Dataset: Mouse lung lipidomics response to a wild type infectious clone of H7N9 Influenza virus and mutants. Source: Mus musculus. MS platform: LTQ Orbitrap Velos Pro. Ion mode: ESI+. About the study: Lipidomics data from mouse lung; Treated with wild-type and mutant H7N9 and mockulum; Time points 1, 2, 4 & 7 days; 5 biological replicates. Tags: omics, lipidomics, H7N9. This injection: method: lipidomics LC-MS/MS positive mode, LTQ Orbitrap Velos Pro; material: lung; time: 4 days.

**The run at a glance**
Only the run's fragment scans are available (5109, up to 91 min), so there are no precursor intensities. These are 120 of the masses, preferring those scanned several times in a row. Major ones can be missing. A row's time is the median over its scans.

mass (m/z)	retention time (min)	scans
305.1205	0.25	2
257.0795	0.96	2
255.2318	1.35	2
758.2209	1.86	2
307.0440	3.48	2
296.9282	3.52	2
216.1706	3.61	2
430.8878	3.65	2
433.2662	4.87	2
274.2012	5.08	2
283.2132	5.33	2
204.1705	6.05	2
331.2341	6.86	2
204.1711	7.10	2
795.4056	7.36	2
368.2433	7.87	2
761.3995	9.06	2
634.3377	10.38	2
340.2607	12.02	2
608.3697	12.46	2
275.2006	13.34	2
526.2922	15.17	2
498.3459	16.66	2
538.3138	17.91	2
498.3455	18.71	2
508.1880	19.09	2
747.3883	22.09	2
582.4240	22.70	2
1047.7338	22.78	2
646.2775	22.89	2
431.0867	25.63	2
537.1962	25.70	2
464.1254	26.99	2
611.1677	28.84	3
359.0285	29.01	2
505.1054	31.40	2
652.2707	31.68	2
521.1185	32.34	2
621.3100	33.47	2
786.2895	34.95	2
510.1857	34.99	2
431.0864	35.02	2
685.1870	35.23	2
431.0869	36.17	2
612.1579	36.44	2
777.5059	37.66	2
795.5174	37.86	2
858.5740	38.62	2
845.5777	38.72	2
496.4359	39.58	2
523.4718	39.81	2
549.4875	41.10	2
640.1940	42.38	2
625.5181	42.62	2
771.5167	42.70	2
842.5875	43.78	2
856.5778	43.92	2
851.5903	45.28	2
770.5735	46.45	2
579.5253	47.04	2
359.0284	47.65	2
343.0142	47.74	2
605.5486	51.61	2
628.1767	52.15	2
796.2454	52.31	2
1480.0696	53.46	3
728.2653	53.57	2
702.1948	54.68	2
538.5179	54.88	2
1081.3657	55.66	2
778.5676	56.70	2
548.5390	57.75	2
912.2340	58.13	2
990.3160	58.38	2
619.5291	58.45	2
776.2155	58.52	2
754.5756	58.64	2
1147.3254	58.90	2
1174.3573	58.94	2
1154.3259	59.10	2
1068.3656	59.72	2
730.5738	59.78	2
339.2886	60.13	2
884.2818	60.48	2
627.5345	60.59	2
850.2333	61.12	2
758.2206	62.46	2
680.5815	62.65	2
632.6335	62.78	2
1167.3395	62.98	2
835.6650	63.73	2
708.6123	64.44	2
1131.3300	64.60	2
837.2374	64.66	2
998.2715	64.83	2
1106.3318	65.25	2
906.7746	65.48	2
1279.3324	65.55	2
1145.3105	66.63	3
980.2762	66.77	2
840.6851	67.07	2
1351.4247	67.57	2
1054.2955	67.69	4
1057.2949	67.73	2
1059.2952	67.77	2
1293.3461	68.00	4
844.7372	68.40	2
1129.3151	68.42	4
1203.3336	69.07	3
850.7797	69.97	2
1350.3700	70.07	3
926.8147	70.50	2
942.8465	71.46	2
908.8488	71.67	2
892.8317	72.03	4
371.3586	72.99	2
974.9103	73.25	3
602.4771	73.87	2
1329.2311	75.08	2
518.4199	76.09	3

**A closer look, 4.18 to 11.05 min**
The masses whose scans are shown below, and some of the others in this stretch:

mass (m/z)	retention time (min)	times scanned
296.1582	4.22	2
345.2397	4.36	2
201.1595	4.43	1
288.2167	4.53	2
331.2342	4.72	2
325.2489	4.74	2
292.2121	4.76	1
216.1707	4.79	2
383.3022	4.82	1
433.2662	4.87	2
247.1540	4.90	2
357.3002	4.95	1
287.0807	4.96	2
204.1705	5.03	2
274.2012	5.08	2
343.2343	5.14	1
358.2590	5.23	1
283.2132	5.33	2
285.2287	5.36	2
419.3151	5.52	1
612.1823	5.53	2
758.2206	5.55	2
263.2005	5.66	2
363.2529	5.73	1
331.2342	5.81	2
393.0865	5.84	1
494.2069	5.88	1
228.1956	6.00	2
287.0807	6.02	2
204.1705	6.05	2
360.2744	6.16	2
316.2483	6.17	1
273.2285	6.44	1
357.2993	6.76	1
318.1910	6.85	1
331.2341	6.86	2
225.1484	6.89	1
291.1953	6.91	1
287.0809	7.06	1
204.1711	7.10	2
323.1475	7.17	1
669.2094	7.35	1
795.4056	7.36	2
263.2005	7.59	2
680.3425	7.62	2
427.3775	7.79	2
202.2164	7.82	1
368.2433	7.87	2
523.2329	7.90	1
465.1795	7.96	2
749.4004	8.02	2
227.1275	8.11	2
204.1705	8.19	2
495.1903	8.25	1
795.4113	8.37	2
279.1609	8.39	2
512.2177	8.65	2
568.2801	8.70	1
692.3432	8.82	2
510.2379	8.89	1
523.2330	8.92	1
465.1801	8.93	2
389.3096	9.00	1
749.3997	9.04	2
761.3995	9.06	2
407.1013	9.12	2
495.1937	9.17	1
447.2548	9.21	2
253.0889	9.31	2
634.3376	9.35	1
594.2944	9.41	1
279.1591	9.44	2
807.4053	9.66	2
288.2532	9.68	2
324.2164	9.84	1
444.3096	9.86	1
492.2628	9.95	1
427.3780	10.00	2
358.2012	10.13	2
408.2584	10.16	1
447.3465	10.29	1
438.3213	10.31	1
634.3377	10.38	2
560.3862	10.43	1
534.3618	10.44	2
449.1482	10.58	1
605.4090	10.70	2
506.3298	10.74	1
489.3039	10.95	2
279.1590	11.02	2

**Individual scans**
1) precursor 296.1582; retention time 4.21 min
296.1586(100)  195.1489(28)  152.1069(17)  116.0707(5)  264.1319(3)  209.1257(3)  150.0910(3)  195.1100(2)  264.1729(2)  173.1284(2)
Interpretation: Neutral losses: CH4O to 264.1319. Low-mass fragments fit 173.1284 C8H17N2O2+, 152.1069 C9H14NO+, 116.0707 C5H10NO2+. Formula: undetermined. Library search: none.

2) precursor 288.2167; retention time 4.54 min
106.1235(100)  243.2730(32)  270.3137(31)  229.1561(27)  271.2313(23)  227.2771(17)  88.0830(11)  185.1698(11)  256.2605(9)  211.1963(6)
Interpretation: Ion formula probably C15H30NO4+. Much of the strong signal is not assigned to this ion.

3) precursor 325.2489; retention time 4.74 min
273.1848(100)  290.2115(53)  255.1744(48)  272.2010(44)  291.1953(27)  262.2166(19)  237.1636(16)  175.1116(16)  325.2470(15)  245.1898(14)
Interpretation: Ion formula probably C18H33N2O3+. This spectrum alone may not be enough to confirm it. (p = 0.63).
Peak formulas, by exact mass:
- 175.1116: C12H15O+
- 245.1898: C17H25O+
- 262.2166: C17H28NO+ loss of CH5NO2
- 272.2010: C18H26NO+ loss of 2 H2O + NH3
- 290.2115: C18H28NO2+ loss of H2O + NH3
- 325.2470: precursor

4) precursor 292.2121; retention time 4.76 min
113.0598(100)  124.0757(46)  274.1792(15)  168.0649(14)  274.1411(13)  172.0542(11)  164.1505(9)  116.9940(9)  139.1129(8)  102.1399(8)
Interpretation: Ranked ion formulas (unconfirmed): C14H30NO5+ 0.17. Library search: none.

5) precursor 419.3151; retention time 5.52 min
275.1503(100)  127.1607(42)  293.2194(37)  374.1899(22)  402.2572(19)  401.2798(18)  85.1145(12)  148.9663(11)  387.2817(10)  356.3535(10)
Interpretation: Ion formula probably C26H43O4+. Much of the strong signal is not assigned to this ion.

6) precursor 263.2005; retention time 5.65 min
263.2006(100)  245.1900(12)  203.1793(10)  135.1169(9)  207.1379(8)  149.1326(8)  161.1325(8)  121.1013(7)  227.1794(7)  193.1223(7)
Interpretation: Ion formula C17H27O2+; adduct and structure open. (p = 1.00).
Peak formulas, by exact mass:
- 121.1013: C9H13+ loss of C8H14O2
- 135.1169: C10H15+ loss of C7H12O2
- 149.1326: C11H17+ loss of C6H10O2
- 161.1325: C12H17+ loss of C5H10O2
- 193.1223: C12H17O2+ loss of C5H10
- 203.1793: C15H23+ loss of C2H4O2
- 207.1379: C13H19O2+ loss of C4H8
- 227.1794: C17H23+ loss of 2 H2O
- 245.1900: C17H25O+ loss of H2O
- 263.2006: precursor

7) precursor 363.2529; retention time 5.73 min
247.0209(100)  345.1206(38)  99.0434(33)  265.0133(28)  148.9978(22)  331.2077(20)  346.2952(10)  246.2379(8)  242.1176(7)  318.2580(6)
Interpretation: Ion formula probably C22H35O4+. Much of the strong signal is not assigned to this ion.

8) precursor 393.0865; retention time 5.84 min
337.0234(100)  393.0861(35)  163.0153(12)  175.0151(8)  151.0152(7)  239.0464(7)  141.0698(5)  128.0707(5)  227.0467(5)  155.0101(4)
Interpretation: Neutral losses: C4H8 to 337.0234. Low-mass fragments fit 141.0698 C11H9+, 128.0707 C6H10NO2+. Formula: undetermined. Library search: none.

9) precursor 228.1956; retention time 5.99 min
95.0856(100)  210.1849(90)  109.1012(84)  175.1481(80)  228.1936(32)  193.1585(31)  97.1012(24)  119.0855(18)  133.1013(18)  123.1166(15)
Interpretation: Ion formula C13H26NO2+; adduct and structure open. (p = 1.00). Likely class: Fatty Acyls.
Peak formulas, by exact mass:
- 95.0856: C7H11+ loss of C6H15NO2
- 97.1012: C7H13+ loss of C6H13NO2
- 109.1012: C8H13+ loss of C5H13NO2
- 119.0855: C9H11+
- 123.1166: C9H15+ loss of C4H11NO2
- 133.1013: C10H13+
- 175.1481: C13H19+ loss of 2 H2O + NH3
- 193.1585: C13H21O+ loss of H2O + NH3
- 210.1849: C13H24NO+ loss of H2O
- 228.1936: precursor

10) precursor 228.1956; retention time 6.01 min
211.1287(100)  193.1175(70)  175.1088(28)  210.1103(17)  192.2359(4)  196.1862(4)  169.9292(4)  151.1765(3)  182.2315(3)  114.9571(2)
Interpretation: Ion formula C13H26NO2+; adduct and structure open. A better scan would help confirm this. Much of the strong signal is not assigned to this ion.

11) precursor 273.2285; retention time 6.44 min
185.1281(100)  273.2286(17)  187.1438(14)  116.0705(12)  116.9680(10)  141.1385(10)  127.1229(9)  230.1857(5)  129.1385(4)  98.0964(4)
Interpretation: C13H29N4O2+; most likely C13H28N4O2 as [M+H]+. No structure assigned. (p = 0.70).
Peak formulas, by exact mass:
- 116.0705: C5H10NO2+ loss of C8H19N3
- 127.1229: C7H15N2+ loss of C6H14N2O2
- 141.1385: C8H17N2+ loss of C5H12N2O2
- 185.1281: C9H17N2O2+ loss of C4H12N2
- 187.1438: C9H19N2O2+ loss of C4H10N2
- 230.1857: C11H24N3O2+ loss of C2H5N
- 273.2286: precursor

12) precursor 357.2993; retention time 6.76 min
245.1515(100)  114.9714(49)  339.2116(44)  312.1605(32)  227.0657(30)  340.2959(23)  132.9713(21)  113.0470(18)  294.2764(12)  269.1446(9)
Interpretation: Ion formula probably C21H41O4+. Much of the strong signal is not assigned to this ion.

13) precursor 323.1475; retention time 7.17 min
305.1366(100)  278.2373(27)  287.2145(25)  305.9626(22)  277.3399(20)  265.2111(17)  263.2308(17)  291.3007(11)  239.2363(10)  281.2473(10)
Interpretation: Neutral losses: H2O to 305.1366. Formula: undetermined. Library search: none.

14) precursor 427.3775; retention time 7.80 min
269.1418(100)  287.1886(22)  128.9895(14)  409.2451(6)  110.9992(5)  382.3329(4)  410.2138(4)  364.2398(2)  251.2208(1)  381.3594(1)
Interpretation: Ion formula C26H51O4+; adduct and structure open. A better scan would help confirm this. Much of the strong signal is not assigned to this ion.

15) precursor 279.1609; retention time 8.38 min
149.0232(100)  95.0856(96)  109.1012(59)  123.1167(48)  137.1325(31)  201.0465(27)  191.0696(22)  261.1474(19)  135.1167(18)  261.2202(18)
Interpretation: Low-mass fragments fit 137.1325 C10H17+, 135.1167 C10H15+, 123.1167 C9H15+, 109.1012 C8H13+, 95.0856 C7H11+. Formula: undetermined. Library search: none.

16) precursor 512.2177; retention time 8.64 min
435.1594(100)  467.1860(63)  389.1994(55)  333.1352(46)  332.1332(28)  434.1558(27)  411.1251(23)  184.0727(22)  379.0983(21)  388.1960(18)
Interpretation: Formula: undetermined. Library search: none.

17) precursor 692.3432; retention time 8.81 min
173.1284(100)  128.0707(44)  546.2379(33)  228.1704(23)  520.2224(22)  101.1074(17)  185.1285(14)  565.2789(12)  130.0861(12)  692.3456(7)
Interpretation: Low-mass fragments fit 173.1284 C8H17N2O2+, 130.0861 C6H12NO2+, 128.0707 C6H10NO2+, 101.1074 C5H13N2+. Formula: undetermined. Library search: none.

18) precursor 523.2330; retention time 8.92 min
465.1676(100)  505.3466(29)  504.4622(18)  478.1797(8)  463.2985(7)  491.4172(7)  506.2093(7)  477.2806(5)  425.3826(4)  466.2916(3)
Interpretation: Ranked ion formulas (unconfirmed): C31H31N4O4+ 0.33. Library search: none.

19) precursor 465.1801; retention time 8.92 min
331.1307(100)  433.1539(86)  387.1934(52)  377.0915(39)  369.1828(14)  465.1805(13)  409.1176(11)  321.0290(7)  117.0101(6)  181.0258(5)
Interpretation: Neutral losses: CH4O to 433.1539, C4H8 to 409.1176. Ranked ion formulas (unconfirmed): C20H35O8P2+ 0.57. The first would be C20H34O8P2 as [M+H]+. Assuming C20H35O8P2+: fragments: 433.1539 C19H31O7P2+, 409.1176 C16H27O8P2+, 377.0915 C15H23O7P2+, 369.1828 C19H30O5P+, 321.0290 C11H15O7P2+, 181.0258 C5H10O5P+. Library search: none.

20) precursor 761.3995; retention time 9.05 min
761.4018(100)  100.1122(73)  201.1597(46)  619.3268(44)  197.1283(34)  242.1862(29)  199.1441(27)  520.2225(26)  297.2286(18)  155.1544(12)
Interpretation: Low-mass fragments fit 155.1544 C9H19N2+, 100.1122 C6H14N+. Formula: undetermined. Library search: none.

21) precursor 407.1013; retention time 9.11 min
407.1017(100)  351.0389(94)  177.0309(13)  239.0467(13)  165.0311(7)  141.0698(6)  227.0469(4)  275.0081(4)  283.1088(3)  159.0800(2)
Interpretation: Ion formula probably C16H25O8P2+. (p = 0.61).
Peak formulas, by exact mass:
- 141.0698: C11H9+
- 165.0311: C5H10O4P+
- 177.0309: C6H10O4P+
- 227.0469: C10H12O4P+ loss of C6H13O4P
- 239.0467: C11H12O4P+ loss of C5H13O4P
- 275.0081: C6H13O8P2+ loss of C10H12
- 351.0389: C12H17O8P2+ loss of C4H8
- 407.1017: precursor
Possible structures for C16H24O8P2 [M+H]+ (probability):
- COP1(=O)OCC2(CO1)COP(=O)(Oc1ccc(C(C)(C)C)cc1)OC2 (in silico), p=0.14
- not listed, p=0.86

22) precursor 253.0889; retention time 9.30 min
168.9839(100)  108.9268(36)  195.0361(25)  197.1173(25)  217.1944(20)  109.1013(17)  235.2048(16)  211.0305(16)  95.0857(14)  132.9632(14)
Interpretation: Low-mass fragments fit 109.1013 C8H13+, 95.0857 C7H11+. Formula: undetermined. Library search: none.

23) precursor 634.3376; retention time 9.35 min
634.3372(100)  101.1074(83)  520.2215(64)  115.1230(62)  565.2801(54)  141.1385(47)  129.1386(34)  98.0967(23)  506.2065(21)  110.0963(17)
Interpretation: Low-mass fragments fit 141.1385 C8H17N2+, 129.1386 C7H17N2+, 115.1230 C6H15N2+, 110.0963 C7H12N+, 101.1074 C5H13N2+, 98.0967 C6H12N+. Formula: undetermined. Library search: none.

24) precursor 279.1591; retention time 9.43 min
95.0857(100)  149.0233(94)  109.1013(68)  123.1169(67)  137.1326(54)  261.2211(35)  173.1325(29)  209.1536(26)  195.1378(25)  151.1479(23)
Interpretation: C16H23O4+; most likely C16H22O4 as [M+H]+. No structure assigned. (p = 0.95). Likely class: Benzene and substituted derivatives.
Peak formulas, by exact mass:
- 95.0857: C7H11+ loss of C9H12O4
- 109.1013: C8H13+ loss of C8H10O4
- 123.1169: C9H15+ loss of C7H8O4
- 137.1326: C10H17+ loss of C6H6O4
- 149.0233: C8H5O3+ loss of C8H18O
- 151.1479: C11H19+ loss of C5H4O4
- 173.1325: C13H17+ loss of C3H6O4
- 195.1378: C12H19O2+ loss of C4H4O2
- 209.1536: C13H21O2+ loss of C3H2O2

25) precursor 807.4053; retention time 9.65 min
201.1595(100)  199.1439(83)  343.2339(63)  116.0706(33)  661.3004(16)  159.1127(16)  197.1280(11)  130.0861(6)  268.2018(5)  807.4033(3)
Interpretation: Low-mass fragments fit 159.1127 C7H15N2O2+, 130.0861 C6H12NO2+, 116.0706 C5H10NO2+. Formula: undetermined. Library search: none.

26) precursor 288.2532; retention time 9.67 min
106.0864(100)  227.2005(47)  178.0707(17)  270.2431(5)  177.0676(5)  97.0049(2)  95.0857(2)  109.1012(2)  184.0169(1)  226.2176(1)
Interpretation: [M+H]+ of C16H33NO3; probably Lauryl diethanolamide, CCCCCCCCCCCC(=O)N(CCO)CCO or a near isomer. (p = 0.82). Likely class: Fatty Acyls.
Peak formulas, by exact mass:
- 106.0864: C4H12NO2+ loss of C12H22O
- 227.2005: C14H27O2+ loss of C2H7NO
- 270.2431: C16H32NO2+ loss of H2O
Possible structures for C16H33NO3 [M+H]+ (probability):
- Lauryl diethanolamide, CCCCCCCCCCCC(=O)N(CCO)CCO, p=0.43
- not listed, p=0.57

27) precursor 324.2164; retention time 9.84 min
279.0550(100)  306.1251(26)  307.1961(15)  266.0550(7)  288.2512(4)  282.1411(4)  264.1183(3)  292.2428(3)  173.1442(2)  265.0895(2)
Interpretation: Ion formula probably C18H30NO4+. Much of the strong signal is not assigned to this ion.

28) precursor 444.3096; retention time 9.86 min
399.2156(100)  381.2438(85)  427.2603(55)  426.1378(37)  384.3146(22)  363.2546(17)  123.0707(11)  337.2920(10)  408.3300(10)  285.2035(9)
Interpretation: Ion formula probably C27H42NO4+. Much of the strong signal is not assigned to this ion.

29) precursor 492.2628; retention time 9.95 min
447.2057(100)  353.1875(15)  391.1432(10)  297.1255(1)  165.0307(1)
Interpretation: Neutral losses: C2H7N to 447.2057. Ranked ion formulas (unconfirmed): C23H44NO6P2+ 0.46. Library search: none.

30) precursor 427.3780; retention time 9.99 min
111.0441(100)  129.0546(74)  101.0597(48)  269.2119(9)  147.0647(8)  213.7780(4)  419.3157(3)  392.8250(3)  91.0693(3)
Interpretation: C26H51O4+; most likely C26H50O4 as [M+H]+. No structure assigned. (p = 0.99).
Peak formulas, by exact mass:
- 101.0597: C5H9O2+
- 111.0441: C6H7O2+
- 129.0546: C6H9O3+
- 147.0647: C6H11O4+
- 269.2119: C16H29O3+ loss of C10H22O
Possible structures for C26H50O4 [M+H]+ (probability):
- bis(8-methylnonyl) hexanedioate, CC(C)CCCCCCCOC(=O)CCCCC(=O)OCCCCCCCC(C)C, p=0.21
- didecyl hexanedioate, CCCCCCCCCCOC(=O)CCCCC(=O)OCCCCCCCCCC, p=0.08
- bis(5-methyl-2-propan-2-ylhexyl) hexanedioate, CC(C)CCC(COC(=O)CCCCC(=O)OCC(CCC(C)C)C(C)C)C(C)C, p=0.03
- not listed, p=0.68

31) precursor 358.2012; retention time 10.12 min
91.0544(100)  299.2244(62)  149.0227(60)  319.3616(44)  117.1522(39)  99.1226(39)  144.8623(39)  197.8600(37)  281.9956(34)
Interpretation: Ion formula probably C21H28NO4+.

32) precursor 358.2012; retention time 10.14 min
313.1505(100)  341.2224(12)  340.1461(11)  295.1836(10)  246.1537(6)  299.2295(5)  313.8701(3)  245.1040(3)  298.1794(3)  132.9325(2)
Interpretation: Ion formula probably C21H28NO4+. A better scan would help confirm this. Much of the strong signal is not assigned to this ion.

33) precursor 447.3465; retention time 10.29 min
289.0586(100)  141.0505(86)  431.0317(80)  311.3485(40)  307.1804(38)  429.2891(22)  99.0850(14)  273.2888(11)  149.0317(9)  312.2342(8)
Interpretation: Ion formula C28H47O4+; adduct and structure open. A better scan would help confirm this. Much of the strong signal is not assigned to this ion.

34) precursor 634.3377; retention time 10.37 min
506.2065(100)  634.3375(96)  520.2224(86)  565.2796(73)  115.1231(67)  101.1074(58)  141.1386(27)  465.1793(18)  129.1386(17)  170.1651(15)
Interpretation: Low-mass fragments fit 170.1651 C9H20N3+, 141.1386 C8H17N2+, 129.1386 C7H17N2+, 115.1231 C6H15N2+, 101.1074 C5H13N2+. Ranked ion formulas (unconfirmed): C38H44N5O4+ 0.23. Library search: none.

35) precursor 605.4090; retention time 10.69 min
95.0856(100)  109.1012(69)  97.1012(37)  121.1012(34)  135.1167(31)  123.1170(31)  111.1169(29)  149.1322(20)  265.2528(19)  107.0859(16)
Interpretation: Low-mass fragments fit 149.1322 C11H17+, 135.1167 C10H15+, 123.1170 C9H15+, 121.1012 C9H13+, 111.1169 C8H15+, 109.1012 C8H13+, 107.0859 C8H11+, 97.1012 C7H13+, 95.0856 C7H11+. Ranked ion formulas (unconfirmed): C41H53N2O2+ 0.08. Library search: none.

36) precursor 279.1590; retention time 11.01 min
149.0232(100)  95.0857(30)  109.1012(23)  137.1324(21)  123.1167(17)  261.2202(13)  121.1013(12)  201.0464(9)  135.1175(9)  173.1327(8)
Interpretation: C16H23O4+; most likely C16H22O4 as [M+H]+. No structure assigned. (p = 0.97).
Peak formulas, by exact mass:
- 95.0857: C7H11+ loss of C9H12O4
- 109.1012: C8H13+ loss of C8H10O4
- 121.1013: C9H13+ loss of C7H10O4
- 123.1167: C9H15+ loss of C7H8O4
- 135.1175: C10H15+ loss of C6H8O4
- 137.1324: C10H17+ loss of C6H6O4
- 149.0232: C8H5O3+ loss of C8H18O
- 173.1327: C13H17+ loss of C3H6O4

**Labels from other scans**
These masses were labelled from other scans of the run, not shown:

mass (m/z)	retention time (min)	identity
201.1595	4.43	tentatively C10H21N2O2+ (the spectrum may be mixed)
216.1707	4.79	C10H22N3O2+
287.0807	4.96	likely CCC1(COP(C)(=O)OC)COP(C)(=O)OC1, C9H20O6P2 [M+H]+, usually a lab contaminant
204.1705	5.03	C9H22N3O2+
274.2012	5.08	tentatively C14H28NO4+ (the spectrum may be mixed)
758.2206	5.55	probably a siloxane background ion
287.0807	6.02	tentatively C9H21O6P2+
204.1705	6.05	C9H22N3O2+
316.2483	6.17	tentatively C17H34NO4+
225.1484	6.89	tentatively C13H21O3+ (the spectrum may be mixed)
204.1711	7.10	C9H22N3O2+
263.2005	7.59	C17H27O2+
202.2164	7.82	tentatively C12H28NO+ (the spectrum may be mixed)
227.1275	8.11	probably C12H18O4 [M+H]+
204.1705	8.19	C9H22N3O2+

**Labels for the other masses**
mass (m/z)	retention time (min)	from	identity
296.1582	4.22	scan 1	unassigned
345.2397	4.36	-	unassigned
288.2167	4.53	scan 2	tentatively C15H30NO4+ (the spectrum may be mixed)
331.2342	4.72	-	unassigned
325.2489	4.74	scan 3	tentatively C18H33N2O3+
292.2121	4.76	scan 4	unassigned
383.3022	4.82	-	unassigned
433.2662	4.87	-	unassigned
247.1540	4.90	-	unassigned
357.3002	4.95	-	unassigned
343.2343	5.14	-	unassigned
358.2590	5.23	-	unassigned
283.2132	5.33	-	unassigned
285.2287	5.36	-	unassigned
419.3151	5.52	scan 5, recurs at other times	tentatively C26H43O4+ (the spectrum may be mixed) (perhaps background, or a peak's tail)
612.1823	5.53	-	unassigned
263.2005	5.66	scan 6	C17H27O2+
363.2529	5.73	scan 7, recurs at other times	tentatively C22H35O4+ (the spectrum may be mixed) (perhaps background, or a peak's tail)
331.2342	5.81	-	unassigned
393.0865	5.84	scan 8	unassigned
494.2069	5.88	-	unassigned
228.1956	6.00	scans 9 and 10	C13H26NO2+
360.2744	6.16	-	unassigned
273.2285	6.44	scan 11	probably C13H28N4O2 [M+H]+
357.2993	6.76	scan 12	tentatively C21H41O4+ (the spectrum may be mixed)
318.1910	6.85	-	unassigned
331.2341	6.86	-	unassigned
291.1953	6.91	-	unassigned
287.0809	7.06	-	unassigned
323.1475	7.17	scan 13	unassigned
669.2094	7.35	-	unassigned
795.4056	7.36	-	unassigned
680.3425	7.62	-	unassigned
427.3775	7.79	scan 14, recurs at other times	probably C26H51O4+ (the spectrum may be mixed) (perhaps background, or a peak's tail)
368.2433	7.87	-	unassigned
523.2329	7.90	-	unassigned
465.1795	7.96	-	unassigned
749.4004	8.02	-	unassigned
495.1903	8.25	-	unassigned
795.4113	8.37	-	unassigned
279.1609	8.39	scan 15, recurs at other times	unassigned (perhaps background, or a peak's tail)
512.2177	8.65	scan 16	unassigned
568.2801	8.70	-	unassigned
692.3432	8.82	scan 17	unassigned
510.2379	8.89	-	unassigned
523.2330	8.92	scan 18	unassigned
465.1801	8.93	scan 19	unassigned
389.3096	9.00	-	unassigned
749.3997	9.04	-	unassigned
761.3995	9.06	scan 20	unassigned
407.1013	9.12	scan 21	tentatively C16H25O8P2+
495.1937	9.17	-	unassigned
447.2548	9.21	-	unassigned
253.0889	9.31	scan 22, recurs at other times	unassigned (perhaps background, or a peak's tail)
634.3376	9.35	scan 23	unassigned
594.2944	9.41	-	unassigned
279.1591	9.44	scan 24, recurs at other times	probably C16H22O4 [M+H]+ (perhaps background, or a peak's tail)
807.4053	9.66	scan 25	unassigned
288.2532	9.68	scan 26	likely Lauryl diethanolamide or an isomer, C16H33NO3 [M+H]+, usually a lab contaminant
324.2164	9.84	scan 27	tentatively C18H30NO4+ (the spectrum may be mixed)
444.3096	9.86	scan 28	tentatively C27H42NO4+ (the spectrum may be mixed)
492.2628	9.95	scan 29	unassigned
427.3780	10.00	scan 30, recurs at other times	probably C26H50O4 [M+H]+ (perhaps background, or a peak's tail)
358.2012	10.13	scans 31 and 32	tentatively C21H28NO4+
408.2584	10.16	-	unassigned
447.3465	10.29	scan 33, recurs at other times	probably C28H47O4+ (the spectrum may be mixed) (perhaps background, or a peak's tail)
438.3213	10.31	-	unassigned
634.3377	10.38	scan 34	unassigned
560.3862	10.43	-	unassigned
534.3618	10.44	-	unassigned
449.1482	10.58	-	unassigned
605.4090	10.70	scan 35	unassigned
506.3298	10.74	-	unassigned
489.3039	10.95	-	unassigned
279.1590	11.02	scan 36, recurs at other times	probably C16H22O4 [M+H]+ (perhaps background, or a peak's tail)